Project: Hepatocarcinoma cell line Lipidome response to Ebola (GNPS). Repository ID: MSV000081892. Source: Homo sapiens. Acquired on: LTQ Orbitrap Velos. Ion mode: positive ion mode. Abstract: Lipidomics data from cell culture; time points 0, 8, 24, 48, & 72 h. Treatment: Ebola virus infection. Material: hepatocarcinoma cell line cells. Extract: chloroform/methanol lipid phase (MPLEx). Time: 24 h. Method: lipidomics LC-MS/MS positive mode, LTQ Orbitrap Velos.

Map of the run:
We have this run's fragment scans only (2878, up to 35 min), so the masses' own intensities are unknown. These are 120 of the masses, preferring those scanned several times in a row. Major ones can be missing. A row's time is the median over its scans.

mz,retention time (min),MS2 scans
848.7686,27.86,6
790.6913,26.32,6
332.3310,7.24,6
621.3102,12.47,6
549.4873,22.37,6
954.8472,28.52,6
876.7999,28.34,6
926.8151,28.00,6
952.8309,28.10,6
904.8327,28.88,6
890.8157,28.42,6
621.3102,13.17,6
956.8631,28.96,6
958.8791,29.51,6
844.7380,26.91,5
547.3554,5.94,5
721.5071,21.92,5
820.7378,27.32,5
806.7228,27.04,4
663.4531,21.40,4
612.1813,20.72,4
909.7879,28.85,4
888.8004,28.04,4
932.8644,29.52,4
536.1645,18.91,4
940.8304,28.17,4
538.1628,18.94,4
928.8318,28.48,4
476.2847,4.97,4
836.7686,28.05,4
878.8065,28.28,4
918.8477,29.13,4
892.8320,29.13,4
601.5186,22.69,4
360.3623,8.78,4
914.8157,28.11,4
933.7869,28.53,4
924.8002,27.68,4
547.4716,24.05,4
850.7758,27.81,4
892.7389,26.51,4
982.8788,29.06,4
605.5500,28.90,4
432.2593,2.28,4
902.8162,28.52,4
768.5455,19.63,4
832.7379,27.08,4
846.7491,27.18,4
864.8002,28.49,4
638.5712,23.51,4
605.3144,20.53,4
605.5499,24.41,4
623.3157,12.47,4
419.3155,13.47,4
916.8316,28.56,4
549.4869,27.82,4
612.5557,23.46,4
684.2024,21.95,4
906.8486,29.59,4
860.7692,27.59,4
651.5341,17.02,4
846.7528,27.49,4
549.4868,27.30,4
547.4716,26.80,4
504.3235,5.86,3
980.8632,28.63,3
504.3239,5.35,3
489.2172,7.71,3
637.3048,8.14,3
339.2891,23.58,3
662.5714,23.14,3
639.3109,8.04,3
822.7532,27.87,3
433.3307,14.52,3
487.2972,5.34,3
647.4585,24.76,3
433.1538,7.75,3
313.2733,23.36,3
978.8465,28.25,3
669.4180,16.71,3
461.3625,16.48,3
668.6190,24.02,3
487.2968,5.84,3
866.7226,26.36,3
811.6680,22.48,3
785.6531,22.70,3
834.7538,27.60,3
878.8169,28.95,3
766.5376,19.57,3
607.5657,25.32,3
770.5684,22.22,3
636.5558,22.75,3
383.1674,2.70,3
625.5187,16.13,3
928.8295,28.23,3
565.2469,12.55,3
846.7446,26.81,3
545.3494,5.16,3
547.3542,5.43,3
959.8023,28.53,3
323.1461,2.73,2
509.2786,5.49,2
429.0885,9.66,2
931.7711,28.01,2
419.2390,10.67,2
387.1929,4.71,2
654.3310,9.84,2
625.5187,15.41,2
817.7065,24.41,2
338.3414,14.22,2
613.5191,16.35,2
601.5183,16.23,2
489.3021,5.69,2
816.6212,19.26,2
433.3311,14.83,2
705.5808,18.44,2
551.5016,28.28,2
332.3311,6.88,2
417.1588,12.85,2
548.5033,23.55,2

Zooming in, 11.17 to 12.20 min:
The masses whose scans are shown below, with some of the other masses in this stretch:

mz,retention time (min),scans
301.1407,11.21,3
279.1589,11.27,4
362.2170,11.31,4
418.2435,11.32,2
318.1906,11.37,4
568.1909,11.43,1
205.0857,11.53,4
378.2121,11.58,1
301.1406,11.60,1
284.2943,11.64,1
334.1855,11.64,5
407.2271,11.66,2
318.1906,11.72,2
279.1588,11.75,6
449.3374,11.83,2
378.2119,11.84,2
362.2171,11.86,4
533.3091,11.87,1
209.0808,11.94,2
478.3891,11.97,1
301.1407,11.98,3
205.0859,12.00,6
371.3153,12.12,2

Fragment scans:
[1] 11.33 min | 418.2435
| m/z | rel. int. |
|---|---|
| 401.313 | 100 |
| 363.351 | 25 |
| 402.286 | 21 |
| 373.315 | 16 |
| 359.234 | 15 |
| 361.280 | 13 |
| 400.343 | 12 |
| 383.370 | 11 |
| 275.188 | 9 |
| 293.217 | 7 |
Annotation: Ion formula probably C20H36NO8+. This scan alone may not settle the call. Much of the strong signal is not assigned to this ion.

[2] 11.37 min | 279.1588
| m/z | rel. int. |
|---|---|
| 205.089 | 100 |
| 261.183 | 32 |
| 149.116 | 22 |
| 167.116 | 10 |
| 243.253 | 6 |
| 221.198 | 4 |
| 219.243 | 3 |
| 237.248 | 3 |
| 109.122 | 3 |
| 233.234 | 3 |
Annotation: The ion is C16H23O4+. This scan alone may not settle the call. Much of the strong signal is not assigned to this ion.

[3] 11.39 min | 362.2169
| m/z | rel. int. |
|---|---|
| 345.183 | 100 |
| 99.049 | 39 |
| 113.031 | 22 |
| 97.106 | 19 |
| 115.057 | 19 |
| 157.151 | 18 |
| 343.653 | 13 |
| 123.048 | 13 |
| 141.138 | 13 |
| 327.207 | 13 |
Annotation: The ion is C17H32NO7+. This scan alone may not settle the call. Much of the strong signal is not assigned to this ion.

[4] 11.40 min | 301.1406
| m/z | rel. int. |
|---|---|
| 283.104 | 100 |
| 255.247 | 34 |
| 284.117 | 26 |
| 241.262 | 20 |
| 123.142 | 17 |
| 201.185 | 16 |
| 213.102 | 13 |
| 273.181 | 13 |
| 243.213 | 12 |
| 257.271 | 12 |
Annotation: The ion is C16H22NaO4+. This ion alone may not settle the call. Much of the strong signal is not assigned to this ion.

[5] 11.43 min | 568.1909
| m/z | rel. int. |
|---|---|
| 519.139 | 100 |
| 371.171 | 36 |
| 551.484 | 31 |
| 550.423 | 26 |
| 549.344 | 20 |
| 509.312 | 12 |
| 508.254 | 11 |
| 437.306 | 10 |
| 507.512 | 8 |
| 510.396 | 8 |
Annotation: Likely siloxane background ion. This scan alone may not settle the call. Estimated probability 0.93.

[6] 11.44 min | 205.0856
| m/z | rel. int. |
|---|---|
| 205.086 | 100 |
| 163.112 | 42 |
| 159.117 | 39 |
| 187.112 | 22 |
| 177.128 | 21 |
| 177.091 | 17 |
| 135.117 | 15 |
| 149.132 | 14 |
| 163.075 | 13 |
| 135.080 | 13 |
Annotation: Ion formula probably C12H13O3+. This scan alone may not settle the call.

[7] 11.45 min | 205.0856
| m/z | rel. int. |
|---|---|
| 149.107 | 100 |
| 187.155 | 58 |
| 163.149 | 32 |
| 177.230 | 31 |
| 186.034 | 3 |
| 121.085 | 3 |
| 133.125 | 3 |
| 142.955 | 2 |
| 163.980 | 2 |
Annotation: Ion formula probably C12H13O3+. This scan alone may not settle the call. Much of the strong signal is not assigned to this ion.

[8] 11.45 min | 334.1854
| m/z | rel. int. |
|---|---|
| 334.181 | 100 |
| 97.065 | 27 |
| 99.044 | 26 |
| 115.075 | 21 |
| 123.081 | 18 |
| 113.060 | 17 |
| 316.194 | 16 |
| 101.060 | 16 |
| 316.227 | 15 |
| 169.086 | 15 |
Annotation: Candidate ion formulas, none certain: C15H28NO7+, score 0.77. If C15H28NO7+: assigned product ions: 169.086 C9H13O3+, 123.081 C8H11O+, 115.075 C6H11O2+, 113.060 C6H9O2+, 101.060 C5H9O2+, 99.044 C5H7O2+, 97.065 C6H9O+. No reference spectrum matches.

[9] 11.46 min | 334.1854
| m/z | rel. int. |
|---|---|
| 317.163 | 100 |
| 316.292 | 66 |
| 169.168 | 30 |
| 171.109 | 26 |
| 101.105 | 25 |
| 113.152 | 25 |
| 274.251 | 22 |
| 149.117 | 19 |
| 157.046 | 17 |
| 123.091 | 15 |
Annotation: Ion formula probably C15H28NO7+. This scan alone may not settle the call. Much of the strong signal is not assigned to this ion.

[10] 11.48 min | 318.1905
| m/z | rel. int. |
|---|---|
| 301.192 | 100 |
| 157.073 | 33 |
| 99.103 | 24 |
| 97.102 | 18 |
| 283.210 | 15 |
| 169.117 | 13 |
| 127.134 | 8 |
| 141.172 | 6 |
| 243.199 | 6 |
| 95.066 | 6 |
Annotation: The ion is C15H28NO6+. This scan alone may not settle the call. Much of the strong signal is not assigned to this ion.

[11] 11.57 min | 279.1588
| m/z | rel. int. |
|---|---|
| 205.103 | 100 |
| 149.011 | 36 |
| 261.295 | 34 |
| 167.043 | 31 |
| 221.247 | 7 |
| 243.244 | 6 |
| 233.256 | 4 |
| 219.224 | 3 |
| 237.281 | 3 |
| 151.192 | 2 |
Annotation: The ion is C16H23O4+. This scan alone may not settle the call. Much of the strong signal is not assigned to this ion.

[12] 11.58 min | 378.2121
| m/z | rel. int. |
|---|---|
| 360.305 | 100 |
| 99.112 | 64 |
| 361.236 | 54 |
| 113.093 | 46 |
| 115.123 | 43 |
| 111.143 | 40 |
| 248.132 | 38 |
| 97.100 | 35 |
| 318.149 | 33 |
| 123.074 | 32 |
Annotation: Small ions: 115.123 C6H15N2+. No confident formula. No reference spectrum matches.

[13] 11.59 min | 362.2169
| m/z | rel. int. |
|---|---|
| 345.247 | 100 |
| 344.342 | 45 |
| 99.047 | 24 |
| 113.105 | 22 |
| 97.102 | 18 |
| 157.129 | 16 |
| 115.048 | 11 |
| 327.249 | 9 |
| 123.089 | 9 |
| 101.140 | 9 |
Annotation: The ion is C17H32NO7+. This scan alone may not settle the call. Much of the strong signal is not assigned to this ion.

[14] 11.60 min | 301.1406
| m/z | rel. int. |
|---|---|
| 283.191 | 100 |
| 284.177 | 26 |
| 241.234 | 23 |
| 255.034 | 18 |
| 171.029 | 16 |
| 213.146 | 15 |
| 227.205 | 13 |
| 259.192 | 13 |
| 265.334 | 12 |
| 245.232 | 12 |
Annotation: Ion formula probably C16H22NaO4+. Much of the strong signal is not assigned to this ion.

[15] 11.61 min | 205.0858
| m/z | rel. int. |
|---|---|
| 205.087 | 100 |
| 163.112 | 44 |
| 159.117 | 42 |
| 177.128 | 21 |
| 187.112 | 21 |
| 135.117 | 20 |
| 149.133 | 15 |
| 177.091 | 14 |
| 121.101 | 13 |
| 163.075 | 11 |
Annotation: Ion formula probably C12H13O3+. This scan alone may not settle the call.

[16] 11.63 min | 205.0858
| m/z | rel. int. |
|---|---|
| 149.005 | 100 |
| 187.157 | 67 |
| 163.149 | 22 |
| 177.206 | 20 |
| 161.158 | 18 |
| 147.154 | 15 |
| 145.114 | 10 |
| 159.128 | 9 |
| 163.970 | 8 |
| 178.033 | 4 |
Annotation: Ion formula probably C12H13O3+. This scan alone may not settle the call. Much of the strong signal is not assigned to this ion.

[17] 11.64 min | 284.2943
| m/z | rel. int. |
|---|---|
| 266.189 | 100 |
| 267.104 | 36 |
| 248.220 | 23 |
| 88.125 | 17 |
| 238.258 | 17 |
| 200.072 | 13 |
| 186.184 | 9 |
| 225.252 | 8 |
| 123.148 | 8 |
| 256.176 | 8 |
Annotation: Ion formula probably C18H38NO+. Much of the strong signal is not assigned to this ion.

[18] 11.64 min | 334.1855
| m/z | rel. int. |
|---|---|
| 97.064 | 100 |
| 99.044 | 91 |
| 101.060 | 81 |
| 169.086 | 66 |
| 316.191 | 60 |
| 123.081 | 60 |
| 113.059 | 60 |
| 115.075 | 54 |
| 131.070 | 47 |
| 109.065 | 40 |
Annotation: Likely formula C15H24O7 ([M+NH4]+, ion C15H28NO7+). This scan alone may not settle the call. Estimated probability 0.75.
Annotated peaks:
97.064: C6H9O+
99.044: C5H7O2+
101.060: C5H9O2+
109.065: C7H9O+
113.059: C6H9O2+
115.075: C6H11O2+
123.081: C8H11O+
131.070: C6H11O3+
169.086: C9H13O3+

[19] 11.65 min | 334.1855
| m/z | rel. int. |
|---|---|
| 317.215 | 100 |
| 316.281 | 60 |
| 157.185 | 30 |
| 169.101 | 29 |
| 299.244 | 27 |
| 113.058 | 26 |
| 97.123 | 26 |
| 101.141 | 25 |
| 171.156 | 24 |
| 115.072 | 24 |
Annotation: The ion is C15H28NO7+. This scan alone may not settle the call. Much of the strong signal is not assigned to this ion.

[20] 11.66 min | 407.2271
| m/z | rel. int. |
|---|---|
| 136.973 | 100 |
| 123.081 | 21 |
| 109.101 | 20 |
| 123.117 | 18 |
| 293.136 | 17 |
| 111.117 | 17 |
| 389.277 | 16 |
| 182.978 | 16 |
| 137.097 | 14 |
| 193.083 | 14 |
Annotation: Small ions: 137.097 C9H13O+, 123.117 C9H15+, 123.081 C8H11O+, 111.117 C8H15+, 109.101 C8H13+. No confident formula. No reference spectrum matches.

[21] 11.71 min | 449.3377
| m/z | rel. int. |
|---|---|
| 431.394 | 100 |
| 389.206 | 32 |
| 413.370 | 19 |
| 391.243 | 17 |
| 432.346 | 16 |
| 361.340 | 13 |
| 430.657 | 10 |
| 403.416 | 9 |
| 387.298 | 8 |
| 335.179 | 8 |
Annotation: Ion formula probably C26H45N2O4+. This scan alone may not settle the call. Much of the strong signal is not assigned to this ion.

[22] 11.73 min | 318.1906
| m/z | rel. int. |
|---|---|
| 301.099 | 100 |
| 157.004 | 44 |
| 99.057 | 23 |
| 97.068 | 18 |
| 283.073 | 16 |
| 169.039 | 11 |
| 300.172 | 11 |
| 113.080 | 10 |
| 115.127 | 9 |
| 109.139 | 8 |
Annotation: The ion is C15H28NO6+. This scan alone may not settle the call. Much of the strong signal is not assigned to this ion.

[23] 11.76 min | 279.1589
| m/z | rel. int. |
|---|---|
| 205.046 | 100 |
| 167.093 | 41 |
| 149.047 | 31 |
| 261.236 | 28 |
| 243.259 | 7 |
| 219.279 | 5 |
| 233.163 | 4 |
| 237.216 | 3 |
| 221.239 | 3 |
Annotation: The ion is C16H23O4+. This scan alone may not settle the call. Much of the strong signal is not assigned to this ion.

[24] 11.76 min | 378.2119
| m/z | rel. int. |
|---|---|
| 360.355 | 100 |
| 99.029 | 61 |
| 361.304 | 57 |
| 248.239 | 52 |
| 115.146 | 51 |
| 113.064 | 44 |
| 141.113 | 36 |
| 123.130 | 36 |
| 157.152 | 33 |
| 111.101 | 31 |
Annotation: No confident formula. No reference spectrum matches.

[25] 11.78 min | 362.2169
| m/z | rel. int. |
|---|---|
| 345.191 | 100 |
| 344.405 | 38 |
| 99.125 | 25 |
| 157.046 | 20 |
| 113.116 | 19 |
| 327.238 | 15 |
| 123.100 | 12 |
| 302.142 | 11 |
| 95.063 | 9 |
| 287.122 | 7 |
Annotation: Ion formula probably C17H32NO7+. This scan alone may not settle the call. Much of the strong signal is not assigned to this ion.

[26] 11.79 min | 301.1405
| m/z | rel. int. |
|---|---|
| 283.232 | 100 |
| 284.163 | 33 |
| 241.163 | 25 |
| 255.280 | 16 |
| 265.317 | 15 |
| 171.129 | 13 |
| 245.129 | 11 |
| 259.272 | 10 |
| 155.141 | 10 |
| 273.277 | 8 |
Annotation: The ion is C16H22NaO4+. This ion alone may not settle the call. Much of the strong signal is not assigned to this ion.

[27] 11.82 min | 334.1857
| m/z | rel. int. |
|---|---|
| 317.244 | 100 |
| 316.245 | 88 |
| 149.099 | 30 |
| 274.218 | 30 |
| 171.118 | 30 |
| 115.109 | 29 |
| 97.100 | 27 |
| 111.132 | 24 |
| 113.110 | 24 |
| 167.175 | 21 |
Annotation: The ion is C15H28NO7+. This scan alone may not settle the call. Much of the strong signal is not assigned to this ion.

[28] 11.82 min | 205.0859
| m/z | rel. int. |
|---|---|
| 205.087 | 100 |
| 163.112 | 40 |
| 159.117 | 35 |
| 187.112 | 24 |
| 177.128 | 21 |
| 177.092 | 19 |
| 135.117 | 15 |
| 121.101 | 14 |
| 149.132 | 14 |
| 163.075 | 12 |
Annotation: Ion formula probably C12H13O3+. This scan alone may not settle the call.

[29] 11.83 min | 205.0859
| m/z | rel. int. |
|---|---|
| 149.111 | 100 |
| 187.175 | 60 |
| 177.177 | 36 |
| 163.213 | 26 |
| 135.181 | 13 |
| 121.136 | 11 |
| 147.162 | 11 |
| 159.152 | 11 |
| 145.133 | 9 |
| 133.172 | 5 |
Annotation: Ion formula probably C12H13O3+. This scan alone may not settle the call. Much of the strong signal is not assigned to this ion.

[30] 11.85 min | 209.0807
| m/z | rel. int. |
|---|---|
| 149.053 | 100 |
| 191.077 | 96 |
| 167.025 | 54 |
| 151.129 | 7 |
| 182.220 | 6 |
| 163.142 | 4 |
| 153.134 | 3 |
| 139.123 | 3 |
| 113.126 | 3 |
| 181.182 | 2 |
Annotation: The ion is C11H13O4+. This scan alone may not settle the call. Much of the strong signal is not assigned to this ion.

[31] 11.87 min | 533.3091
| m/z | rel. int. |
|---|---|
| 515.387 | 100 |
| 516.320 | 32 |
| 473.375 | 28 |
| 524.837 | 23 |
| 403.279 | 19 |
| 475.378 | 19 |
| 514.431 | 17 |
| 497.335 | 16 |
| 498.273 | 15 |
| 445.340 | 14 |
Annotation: Losses from the precursor: H2O + NH3 to 498.273, HCl to 497.335. No confident formula. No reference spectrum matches.

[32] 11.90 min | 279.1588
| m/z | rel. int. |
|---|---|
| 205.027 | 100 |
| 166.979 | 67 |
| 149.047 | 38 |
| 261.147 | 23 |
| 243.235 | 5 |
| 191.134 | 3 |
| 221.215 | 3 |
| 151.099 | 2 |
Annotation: The ion is C16H23O4+. This scan alone may not settle the call. Much of the strong signal is not assigned to this ion.

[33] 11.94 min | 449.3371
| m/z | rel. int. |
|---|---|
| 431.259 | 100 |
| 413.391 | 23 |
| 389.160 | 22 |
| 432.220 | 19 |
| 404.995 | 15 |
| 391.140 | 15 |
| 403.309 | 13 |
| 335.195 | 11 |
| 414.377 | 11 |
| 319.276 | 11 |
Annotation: Ion formula probably C26H45N2O4+. This scan alone may not settle the call. Much of the strong signal is not assigned to this ion.

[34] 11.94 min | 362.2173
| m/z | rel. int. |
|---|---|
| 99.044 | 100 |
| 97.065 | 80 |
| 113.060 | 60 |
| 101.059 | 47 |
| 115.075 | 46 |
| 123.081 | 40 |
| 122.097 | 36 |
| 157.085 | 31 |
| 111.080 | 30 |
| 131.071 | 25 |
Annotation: The ion is C17H32NO7+. This scan alone may not settle the call. Estimated probability 0.95.
Annotated peaks:
97.065: C6H9O+
99.044: C5H7O2+
101.059: C5H9O2+
111.080: C7H11O+
113.060: C6H9O2+
115.075: C6H11O2+
123.081: C8H11O+
131.071: C6H11O3+
157.085: C8H13O3+

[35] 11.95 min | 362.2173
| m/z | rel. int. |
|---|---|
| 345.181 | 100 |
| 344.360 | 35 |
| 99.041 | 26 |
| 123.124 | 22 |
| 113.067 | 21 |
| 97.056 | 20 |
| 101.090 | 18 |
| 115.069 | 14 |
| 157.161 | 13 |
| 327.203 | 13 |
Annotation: The ion is C17H32NO7+. This scan alone may not settle the call. Much of the strong signal is not assigned to this ion.

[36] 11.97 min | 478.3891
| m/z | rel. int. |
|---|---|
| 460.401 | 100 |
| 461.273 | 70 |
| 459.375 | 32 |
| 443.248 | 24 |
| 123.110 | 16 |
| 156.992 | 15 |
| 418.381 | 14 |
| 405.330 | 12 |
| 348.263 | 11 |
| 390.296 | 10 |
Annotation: Ion formula probably C29H52NO4+. This scan alone may not settle the call. Much of the strong signal is not assigned to this ion.

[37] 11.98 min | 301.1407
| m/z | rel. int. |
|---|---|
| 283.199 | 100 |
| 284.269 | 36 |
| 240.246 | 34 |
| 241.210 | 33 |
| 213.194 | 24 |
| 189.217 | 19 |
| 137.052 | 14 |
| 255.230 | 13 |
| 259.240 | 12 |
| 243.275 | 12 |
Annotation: Ion formula probably C16H22NaO4+. Much of the strong signal is not assigned to this ion.

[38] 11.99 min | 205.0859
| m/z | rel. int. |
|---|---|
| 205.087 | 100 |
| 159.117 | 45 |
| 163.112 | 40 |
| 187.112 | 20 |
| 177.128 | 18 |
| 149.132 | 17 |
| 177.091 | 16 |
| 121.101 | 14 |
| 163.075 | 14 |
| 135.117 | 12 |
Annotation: Ion formula probably C12H13O3+. This scan alone may not settle the call.

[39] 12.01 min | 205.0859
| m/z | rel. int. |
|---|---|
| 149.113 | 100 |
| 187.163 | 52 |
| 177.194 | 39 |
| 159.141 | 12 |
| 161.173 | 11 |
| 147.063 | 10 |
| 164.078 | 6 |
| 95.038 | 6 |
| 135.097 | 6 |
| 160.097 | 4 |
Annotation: Ion formula probably C12H13O3+. This scan alone may not settle the call. Much of the strong signal is not assigned to this ion.

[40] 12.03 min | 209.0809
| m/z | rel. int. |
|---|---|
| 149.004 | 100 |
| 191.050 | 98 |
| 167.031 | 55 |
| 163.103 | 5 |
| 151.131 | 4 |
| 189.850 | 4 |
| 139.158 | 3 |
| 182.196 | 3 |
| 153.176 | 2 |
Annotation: Likely siloxane background ion. This scan alone may not settle the call. Estimated probability 0.93.

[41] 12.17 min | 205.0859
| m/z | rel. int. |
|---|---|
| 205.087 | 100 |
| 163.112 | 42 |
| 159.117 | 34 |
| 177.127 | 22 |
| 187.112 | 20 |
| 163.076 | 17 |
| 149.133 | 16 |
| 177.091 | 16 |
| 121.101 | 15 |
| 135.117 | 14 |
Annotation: Ion formula probably C12H13O3+. This scan alone may not settle the call.

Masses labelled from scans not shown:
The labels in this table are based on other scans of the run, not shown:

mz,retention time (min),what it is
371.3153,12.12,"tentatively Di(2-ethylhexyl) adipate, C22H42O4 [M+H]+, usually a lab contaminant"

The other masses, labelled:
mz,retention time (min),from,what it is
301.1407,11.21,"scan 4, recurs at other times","probably C16H22NaO4+ (the spectrum may be mixed) (perhaps background, or a peak's tail)"
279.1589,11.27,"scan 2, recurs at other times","probably C16H23O4+ (the spectrum may be mixed) (perhaps background, or a peak's tail)"
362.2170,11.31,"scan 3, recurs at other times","probably C17H32NO7+ (the spectrum may be mixed) (perhaps background, or a peak's tail)"
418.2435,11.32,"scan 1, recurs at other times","tentatively C20H36NO8+ (the spectrum may be mixed) (perhaps background, or a peak's tail)"
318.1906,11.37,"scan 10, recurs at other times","probably C15H28NO6+ (the spectrum may be mixed) (perhaps background, or a peak's tail)"
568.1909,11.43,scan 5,probably a siloxane background ion
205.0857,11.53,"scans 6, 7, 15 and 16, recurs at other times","tentatively C12H13O3+ (perhaps background, or a peak's tail)"
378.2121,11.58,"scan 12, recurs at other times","unknown (perhaps background, or a peak's tail)"
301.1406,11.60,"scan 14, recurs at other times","tentatively C16H22NaO4+ (the spectrum may be mixed) (perhaps background, or a peak's tail)"
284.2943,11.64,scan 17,tentatively C18H38NO+ (the spectrum may be mixed)
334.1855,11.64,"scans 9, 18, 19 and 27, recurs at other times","probably C15H24O7 [M+NH4]+ (perhaps background, or a peak's tail)"
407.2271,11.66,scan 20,unknown
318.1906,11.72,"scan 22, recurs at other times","probably C15H28NO6+ (the spectrum may be mixed) (perhaps background, or a peak's tail)"
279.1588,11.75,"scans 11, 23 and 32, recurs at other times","probably C16H23O4+ (the spectrum may be mixed) (perhaps background, or a peak's tail)"
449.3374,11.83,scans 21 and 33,tentatively C26H45N2O4+ (the spectrum may be mixed)
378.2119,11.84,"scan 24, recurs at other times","unknown (perhaps background, or a peak's tail)"
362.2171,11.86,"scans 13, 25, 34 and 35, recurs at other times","probably C17H32NO7+ (the spectrum may be mixed) (perhaps background, or a peak's tail)"
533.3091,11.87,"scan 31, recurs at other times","unknown (perhaps background, or a peak's tail)"
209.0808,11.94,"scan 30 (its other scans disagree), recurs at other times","probably C11H13O4+ (the spectrum may be mixed) (perhaps background, or a peak's tail)"
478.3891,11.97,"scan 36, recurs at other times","tentatively C29H52NO4+ (the spectrum may be mixed) (perhaps background, or a peak's tail)"
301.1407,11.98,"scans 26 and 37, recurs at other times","probably C16H22NaO4+ (the spectrum may be mixed) (perhaps background, or a peak's tail)"
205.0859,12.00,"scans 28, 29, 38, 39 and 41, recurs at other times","tentatively C12H13O3+ (perhaps background, or a peak's tail)"